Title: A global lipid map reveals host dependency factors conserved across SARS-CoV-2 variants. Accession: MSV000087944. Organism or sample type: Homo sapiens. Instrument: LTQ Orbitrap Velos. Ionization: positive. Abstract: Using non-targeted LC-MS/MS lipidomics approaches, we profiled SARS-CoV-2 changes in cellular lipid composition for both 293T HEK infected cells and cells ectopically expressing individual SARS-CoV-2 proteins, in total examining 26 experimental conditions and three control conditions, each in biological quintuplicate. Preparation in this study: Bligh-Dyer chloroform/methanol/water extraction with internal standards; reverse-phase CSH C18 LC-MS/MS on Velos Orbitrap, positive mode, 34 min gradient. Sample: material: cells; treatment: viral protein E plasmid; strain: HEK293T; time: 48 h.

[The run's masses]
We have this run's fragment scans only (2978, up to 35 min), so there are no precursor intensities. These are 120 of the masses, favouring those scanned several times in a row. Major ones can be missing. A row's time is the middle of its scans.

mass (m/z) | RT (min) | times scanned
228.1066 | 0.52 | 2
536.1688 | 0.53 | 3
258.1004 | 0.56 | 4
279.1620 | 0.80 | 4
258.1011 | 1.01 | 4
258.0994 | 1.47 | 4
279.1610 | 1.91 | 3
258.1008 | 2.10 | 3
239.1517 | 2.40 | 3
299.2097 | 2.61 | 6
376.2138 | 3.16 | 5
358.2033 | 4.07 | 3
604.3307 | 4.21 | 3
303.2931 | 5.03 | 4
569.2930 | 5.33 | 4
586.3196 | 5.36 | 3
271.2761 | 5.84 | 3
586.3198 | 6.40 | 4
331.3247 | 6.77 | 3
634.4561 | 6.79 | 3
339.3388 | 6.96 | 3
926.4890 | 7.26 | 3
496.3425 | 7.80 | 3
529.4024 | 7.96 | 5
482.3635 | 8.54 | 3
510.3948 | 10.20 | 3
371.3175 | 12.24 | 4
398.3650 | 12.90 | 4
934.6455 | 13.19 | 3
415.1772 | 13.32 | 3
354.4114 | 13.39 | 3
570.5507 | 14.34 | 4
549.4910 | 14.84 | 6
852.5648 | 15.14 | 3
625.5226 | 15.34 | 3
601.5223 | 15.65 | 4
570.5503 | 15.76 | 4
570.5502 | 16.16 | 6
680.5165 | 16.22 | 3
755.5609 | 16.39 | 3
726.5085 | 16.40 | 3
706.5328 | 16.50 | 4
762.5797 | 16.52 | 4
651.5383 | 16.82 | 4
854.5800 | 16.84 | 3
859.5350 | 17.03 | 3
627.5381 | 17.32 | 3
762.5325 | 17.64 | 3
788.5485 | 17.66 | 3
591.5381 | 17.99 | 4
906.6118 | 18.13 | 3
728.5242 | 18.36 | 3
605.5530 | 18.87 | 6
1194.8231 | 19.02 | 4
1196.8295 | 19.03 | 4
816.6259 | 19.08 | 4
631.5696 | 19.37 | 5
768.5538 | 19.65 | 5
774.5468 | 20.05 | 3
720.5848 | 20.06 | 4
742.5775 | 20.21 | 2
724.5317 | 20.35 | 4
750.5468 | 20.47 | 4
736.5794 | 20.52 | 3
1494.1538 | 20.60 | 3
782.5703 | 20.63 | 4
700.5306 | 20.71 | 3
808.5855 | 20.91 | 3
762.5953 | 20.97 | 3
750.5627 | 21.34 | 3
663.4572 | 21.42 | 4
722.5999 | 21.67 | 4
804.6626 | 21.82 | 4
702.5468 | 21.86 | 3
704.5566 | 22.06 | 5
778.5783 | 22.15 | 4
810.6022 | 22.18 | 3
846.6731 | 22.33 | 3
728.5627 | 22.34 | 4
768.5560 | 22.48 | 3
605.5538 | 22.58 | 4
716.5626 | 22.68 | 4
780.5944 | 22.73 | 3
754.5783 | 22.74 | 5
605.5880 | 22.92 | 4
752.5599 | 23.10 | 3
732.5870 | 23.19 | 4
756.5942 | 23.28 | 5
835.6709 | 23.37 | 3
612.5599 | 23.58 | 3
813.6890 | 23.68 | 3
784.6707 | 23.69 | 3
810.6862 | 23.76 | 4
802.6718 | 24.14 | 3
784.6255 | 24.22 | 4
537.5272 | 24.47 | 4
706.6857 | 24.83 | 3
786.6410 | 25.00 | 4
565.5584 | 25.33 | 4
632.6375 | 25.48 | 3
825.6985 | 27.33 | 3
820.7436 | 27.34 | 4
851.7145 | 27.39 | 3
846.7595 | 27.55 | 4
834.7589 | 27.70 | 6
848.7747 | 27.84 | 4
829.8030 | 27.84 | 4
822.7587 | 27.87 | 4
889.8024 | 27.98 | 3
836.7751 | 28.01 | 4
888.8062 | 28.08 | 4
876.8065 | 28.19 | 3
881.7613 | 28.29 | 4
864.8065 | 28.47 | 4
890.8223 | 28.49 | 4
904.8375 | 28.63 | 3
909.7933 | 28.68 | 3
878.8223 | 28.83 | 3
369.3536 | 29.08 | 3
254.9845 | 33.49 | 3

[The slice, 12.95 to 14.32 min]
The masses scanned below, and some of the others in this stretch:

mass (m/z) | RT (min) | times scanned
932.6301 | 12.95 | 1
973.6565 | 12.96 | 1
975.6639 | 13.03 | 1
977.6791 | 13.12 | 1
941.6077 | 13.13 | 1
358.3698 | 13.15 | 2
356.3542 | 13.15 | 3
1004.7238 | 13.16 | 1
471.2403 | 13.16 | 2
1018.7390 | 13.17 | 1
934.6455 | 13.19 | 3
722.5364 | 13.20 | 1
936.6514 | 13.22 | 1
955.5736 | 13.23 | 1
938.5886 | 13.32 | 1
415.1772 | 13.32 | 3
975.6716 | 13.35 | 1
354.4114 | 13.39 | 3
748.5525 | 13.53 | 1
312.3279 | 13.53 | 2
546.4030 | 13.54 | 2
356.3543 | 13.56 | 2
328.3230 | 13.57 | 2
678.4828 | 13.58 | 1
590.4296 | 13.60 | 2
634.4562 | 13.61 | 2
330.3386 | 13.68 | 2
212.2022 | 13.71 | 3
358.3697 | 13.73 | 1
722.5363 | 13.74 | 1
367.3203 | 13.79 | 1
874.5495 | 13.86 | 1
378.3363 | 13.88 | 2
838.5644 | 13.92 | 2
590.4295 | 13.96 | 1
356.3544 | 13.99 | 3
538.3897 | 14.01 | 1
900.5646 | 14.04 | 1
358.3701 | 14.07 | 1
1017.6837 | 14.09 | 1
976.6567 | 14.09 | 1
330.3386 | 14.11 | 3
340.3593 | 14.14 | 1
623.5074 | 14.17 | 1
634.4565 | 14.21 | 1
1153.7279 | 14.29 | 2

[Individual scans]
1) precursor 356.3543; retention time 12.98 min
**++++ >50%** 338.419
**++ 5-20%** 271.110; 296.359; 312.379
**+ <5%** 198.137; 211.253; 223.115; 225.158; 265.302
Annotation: Composition C22H46NO2+; not identified further. Some main peaks are unassigned, so the spectrum may be mixed.

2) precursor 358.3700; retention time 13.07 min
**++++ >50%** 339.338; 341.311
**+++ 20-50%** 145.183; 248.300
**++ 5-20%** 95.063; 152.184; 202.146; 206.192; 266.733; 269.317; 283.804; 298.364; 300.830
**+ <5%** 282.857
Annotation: Ion formula probably C22H48NO2+.

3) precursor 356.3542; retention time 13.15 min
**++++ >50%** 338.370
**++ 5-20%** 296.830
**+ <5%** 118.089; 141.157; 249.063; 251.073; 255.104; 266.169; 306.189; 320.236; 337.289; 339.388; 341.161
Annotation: Composition C22H46NO2+; not identified further. Some main peaks are unassigned, so the spectrum may be mixed.

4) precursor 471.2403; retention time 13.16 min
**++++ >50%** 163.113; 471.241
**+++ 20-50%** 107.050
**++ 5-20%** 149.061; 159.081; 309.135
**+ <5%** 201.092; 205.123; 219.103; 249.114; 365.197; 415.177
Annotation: Peaks explained: 309.135 C16H21O6+, 163.113 C11H15O+, 149.061 C9H9O2+, 107.050 C7H7O+. Composition C27H35O7+; not identified further. Confidence 0.97.

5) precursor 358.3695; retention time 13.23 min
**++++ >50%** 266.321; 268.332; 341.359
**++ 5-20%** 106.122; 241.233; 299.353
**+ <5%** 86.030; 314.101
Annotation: Ion formula probably C22H48NO2+.

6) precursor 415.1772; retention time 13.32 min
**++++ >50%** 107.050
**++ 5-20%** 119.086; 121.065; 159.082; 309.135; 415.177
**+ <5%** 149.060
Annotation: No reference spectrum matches. No formula scored well. Fragments with one fitting formula: 121.065 C8H9O+, 119.086 C9H11+, 107.050 C7H7O+.

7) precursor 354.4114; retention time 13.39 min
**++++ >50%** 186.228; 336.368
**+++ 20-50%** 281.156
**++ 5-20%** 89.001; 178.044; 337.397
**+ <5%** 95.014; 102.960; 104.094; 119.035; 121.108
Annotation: Ion formula probably C24H52N+. This scan alone may not settle the call. Some main peaks are unassigned, so the spectrum may be mixed.

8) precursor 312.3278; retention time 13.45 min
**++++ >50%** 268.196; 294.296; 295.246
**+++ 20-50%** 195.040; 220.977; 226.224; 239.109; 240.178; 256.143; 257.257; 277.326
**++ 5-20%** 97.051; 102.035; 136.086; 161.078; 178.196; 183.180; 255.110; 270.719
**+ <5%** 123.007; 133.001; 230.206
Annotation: Ion formula probably C20H42NO+. This scan alone may not settle the call. Some main peaks are unassigned, so the spectrum may be mixed.

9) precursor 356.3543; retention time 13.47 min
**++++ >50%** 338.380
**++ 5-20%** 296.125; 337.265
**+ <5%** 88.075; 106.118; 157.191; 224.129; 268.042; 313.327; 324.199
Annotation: Composition C22H46NO2+; not identified further. Some main peaks are unassigned, so the spectrum may be mixed.

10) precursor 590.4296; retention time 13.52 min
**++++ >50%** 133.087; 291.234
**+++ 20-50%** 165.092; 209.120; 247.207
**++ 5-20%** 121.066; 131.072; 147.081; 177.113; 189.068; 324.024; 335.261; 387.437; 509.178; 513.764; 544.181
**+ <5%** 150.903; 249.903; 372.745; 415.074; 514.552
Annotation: Assigned ions: 291.234 C19H31O2+, 247.207 C17H27O+, 165.092 C10H13O2+, 147.081 C10H11O+, 131.072 C6H11O3+, 121.066 C8H9O+. [M+NH4]+ of C31H56O9; a weak lead is CCCCCCCCCc1ccc(OCCOCCOCCOCCOCCOCCOCCOCCO)cc1 or something close to it. Confidence 0.52.
Chance of each structure for C31H56O9 [M+NH4]+:
  0.33 CCCCCCCCCc1ccc(OCCOCCOCCOCCOCCOCCOCCOCCO)cc1
  0.04 CCC(C)CCC(CC)c1ccc(OCCOCCOCCOCCOCCOCCOCCOCCO)cc1
  0.04 CCCCCCC(C)(C)c1ccc(OCCOCCOCCOCCOCCOCCOCCOCCO)cc1
  0.03 CCCCC(CCCC)c1ccc(OCCOCCOCCOCCOCCOCCOCCOCCO)cc1
  0.56 not listed

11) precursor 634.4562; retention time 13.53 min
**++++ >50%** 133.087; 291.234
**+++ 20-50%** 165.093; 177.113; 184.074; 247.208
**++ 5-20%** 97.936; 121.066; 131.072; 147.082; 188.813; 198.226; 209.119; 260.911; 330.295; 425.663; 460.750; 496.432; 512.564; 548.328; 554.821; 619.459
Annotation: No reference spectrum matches. Formula candidates: C33H64NO10+ 0.70. If C33H64NO10+: assigned ions: 291.234 C19H31O2+, 247.208 C17H27O+, 133.087 C6H13O3+.

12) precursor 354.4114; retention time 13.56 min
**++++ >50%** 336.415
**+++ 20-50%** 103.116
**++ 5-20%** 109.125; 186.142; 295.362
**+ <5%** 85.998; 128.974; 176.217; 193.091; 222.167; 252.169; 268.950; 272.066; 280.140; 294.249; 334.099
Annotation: Ion formula probably C24H52N+. This scan alone may not settle the call. Some main peaks are unassigned, so the spectrum may be mixed.

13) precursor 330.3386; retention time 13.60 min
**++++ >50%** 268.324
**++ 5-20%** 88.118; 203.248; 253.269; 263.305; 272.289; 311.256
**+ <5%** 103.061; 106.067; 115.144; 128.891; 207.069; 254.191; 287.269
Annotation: Ion formula probably C20H44NO2+. Some main peaks are unassigned, so the spectrum may be mixed.

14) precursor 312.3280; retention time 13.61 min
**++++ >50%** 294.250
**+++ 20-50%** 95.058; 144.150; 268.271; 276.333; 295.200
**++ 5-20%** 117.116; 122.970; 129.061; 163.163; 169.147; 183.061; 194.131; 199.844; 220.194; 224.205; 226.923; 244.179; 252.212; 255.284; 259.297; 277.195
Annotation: Ion formula probably C20H42NO+. This scan alone may not settle the call. Some main peaks are unassigned, so the spectrum may be mixed.

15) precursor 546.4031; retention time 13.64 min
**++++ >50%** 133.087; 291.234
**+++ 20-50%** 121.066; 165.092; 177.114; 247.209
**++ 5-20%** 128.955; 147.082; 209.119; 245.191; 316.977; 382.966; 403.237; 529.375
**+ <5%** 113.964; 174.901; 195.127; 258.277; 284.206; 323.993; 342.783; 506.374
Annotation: Fragment formulas: 291.234 C19H31O2+, 165.092 C10H13O2+. [M+NH4]+ of C29H52O8; a weak lead is CCCCCCCCCc1ccc(OCCOCCOCCOCCOCCOCCOCCO)cc1 or something close to it. Confidence 0.51.
Chance of each structure for C29H52O8 [M+NH4]+:
  0.21 CCCCCCCCCc1ccc(OCCOCCOCCOCCOCCOCCOCCO)cc1
  0.17 CCCCCCC(C)(C)c1ccc(OCCOCCOCCOCCOCCOCCOCCO)cc1
  0.62 not listed

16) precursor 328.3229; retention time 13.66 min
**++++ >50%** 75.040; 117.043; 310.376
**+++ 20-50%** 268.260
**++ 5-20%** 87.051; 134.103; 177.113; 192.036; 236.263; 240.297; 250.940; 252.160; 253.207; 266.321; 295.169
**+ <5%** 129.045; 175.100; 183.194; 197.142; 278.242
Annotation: Composition C20H42NO2+; not identified further. Some main peaks are unassigned, so the spectrum may be mixed.

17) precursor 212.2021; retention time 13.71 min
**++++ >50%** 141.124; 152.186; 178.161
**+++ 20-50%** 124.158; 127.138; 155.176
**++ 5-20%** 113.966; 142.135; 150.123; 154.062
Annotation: Ion formula probably C13H26NO+. Some main peaks are unassigned, so the spectrum may be mixed.

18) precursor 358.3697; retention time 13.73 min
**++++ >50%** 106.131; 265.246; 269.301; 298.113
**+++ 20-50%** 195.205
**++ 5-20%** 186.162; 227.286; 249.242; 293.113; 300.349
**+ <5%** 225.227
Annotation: Ion formula probably C22H48NO2+.

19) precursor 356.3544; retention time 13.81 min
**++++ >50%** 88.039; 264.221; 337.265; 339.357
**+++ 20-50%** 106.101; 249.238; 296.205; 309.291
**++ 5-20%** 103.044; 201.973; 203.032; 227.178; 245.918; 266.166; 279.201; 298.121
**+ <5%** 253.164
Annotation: Ion formula probably C22H46NO2+.

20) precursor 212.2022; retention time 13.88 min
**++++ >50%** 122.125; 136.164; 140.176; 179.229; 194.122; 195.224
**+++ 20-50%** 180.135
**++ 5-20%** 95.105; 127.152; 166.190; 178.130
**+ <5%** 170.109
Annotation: Ion formula probably C13H26NO+. Some main peaks are unassigned, so the spectrum may be mixed.

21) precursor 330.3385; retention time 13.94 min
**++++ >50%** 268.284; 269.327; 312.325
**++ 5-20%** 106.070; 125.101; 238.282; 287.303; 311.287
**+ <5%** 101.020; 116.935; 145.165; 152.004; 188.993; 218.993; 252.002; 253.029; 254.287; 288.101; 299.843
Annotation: Composition C20H44NO2+; not identified further. This scan alone may not settle the call.

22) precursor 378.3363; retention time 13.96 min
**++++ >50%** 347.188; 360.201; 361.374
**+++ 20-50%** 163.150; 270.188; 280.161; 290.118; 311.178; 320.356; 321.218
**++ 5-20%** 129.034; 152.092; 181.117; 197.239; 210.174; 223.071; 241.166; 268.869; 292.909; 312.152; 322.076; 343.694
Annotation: Composition C22H45NNaO2+; not identified further. Another ion of the same compound would help confirm this. Some main peaks are unassigned, so the spectrum may be mixed.

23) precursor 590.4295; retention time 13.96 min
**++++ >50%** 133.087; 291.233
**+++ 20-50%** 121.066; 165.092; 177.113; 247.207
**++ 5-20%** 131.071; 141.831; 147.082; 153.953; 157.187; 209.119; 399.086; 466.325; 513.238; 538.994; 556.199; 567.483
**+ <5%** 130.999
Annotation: Assigned ions: 291.233 C19H31O2+, 247.207 C17H27O+, 209.119 C12H17O3+, 165.092 C10H13O2+, 147.082 C10H11O+, 121.066 C8H9O+. [M+NH4]+ of C31H56O9; a weak lead is CCCCCCCCCc1ccc(OCCOCCOCCOCCOCCOCCOCCOCCO)cc1 or something close to it. Confidence 0.52.
Chance of each structure for C31H56O9 [M+NH4]+:
  0.34 CCCCCCCCCc1ccc(OCCOCCOCCOCCOCCOCCOCCOCCO)cc1
  0.04 CCC(C)CCC(CC)c1ccc(OCCOCCOCCOCCOCCOCCOCCOCCO)cc1
  0.04 CCCCCCC(C)(C)c1ccc(OCCOCCOCCOCCOCCOCCOCCOCCO)cc1
  0.03 CCCCC(CCCC)c1ccc(OCCOCCOCCOCCOCCOCCOCCOCCO)cc1
  0.55 not listed

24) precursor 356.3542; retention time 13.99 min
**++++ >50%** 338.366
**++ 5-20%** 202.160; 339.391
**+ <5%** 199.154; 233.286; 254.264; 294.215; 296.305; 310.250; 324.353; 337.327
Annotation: Composition C22H46NO2+; not identified further. Some main peaks are unassigned, so the spectrum may be mixed.

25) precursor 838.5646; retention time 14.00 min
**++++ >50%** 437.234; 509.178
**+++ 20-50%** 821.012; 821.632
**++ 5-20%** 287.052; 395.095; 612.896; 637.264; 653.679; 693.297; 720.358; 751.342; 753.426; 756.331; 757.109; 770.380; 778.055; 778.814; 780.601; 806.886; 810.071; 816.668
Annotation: Ion formula probably C46H81NO10P+. This scan alone may not settle the call. Some main peaks are unassigned, so the spectrum may be mixed.

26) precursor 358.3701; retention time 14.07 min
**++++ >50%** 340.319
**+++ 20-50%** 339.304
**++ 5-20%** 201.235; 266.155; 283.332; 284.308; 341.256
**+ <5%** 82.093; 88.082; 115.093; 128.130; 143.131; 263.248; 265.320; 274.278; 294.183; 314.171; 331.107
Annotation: Ion formula probably C22H48NO2+.

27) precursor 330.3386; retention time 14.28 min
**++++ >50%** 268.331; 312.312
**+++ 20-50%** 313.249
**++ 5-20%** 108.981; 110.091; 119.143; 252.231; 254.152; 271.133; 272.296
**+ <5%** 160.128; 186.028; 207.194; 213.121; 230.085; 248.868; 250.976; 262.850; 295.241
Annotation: Ion formula probably C20H44NO2+. Some main peaks are unassigned, so the spectrum may be mixed.

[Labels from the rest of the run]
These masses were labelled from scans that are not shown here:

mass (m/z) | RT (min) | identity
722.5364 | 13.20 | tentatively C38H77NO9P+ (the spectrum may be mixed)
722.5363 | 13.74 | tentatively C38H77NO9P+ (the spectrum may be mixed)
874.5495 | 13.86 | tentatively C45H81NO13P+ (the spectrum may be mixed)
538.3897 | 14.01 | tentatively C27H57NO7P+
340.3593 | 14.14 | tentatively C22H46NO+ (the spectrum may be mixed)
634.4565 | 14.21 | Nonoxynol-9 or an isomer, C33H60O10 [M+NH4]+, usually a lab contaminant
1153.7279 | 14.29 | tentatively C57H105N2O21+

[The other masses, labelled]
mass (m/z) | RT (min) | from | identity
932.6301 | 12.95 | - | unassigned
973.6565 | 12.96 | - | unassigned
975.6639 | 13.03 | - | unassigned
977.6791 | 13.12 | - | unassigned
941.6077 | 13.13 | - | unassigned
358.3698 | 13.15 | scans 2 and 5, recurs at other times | tentatively C22H48NO2+ (perhaps background, or a peak's tail)
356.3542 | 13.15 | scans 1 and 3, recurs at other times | probably C22H46NO2+ (the spectrum may be mixed) (perhaps background, or a peak's tail)
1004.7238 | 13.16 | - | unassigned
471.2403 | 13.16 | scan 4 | C27H35O7+
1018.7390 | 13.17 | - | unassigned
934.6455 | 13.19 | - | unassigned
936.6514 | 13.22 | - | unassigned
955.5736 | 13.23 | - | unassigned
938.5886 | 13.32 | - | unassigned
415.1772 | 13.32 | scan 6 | unassigned
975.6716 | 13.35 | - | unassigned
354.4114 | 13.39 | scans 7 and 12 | tentatively C24H52N+ (the spectrum may be mixed)
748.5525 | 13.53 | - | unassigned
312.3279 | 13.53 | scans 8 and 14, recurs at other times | tentatively C20H42NO+ (the spectrum may be mixed) (perhaps background, or a peak's tail)
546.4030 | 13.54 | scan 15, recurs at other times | tentatively CCCCCCCCCc1ccc(OCCOCCOCCOCCOCCOCCOCCO)cc1 or an isomer, C29H52O8 [M+NH4]+, usually a lab contaminant (perhaps background, or a peak's tail)
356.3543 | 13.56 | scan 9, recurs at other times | probably C22H46NO2+ (the spectrum may be mixed) (perhaps background, or a peak's tail)
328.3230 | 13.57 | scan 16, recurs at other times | probably C20H42NO2+ (the spectrum may be mixed) (perhaps background, or a peak's tail)
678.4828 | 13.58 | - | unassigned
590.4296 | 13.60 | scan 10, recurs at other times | tentatively CCCCCCCCCc1ccc(OCCOCCOCCOCCOCCOCCOCCOCCO)cc1 or an isomer, C31H56O9 [M+NH4]+, usually a lab contaminant (perhaps background, or a peak's tail)
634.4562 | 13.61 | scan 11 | unassigned
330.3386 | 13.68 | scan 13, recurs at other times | tentatively C20H44NO2+ (the spectrum may be mixed) (perhaps background, or a peak's tail)
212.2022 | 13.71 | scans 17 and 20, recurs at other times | tentatively C13H26NO+ (the spectrum may be mixed) (perhaps background, or a peak's tail)
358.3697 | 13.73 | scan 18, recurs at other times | tentatively C22H48NO2+ (perhaps background, or a peak's tail)
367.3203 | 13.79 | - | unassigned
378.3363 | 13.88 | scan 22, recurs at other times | probably C22H45NNaO2+ (the spectrum may be mixed) (perhaps background, or a peak's tail)
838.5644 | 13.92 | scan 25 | tentatively C46H81NO10P+ (the spectrum may be mixed)
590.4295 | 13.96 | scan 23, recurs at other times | tentatively CCCCCCCCCc1ccc(OCCOCCOCCOCCOCCOCCOCCOCCO)cc1 or an isomer, C31H56O9 [M+NH4]+, usually a lab contaminant (perhaps background, or a peak's tail)
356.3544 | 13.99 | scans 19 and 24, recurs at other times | tentatively C22H46NO2+ (perhaps background, or a peak's tail)
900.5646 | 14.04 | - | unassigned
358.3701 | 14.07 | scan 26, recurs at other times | tentatively C22H48NO2+ (perhaps background, or a peak's tail)
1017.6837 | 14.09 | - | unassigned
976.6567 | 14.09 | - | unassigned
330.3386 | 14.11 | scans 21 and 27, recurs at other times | probably C20H44NO2+ (perhaps background, or a peak's tail)
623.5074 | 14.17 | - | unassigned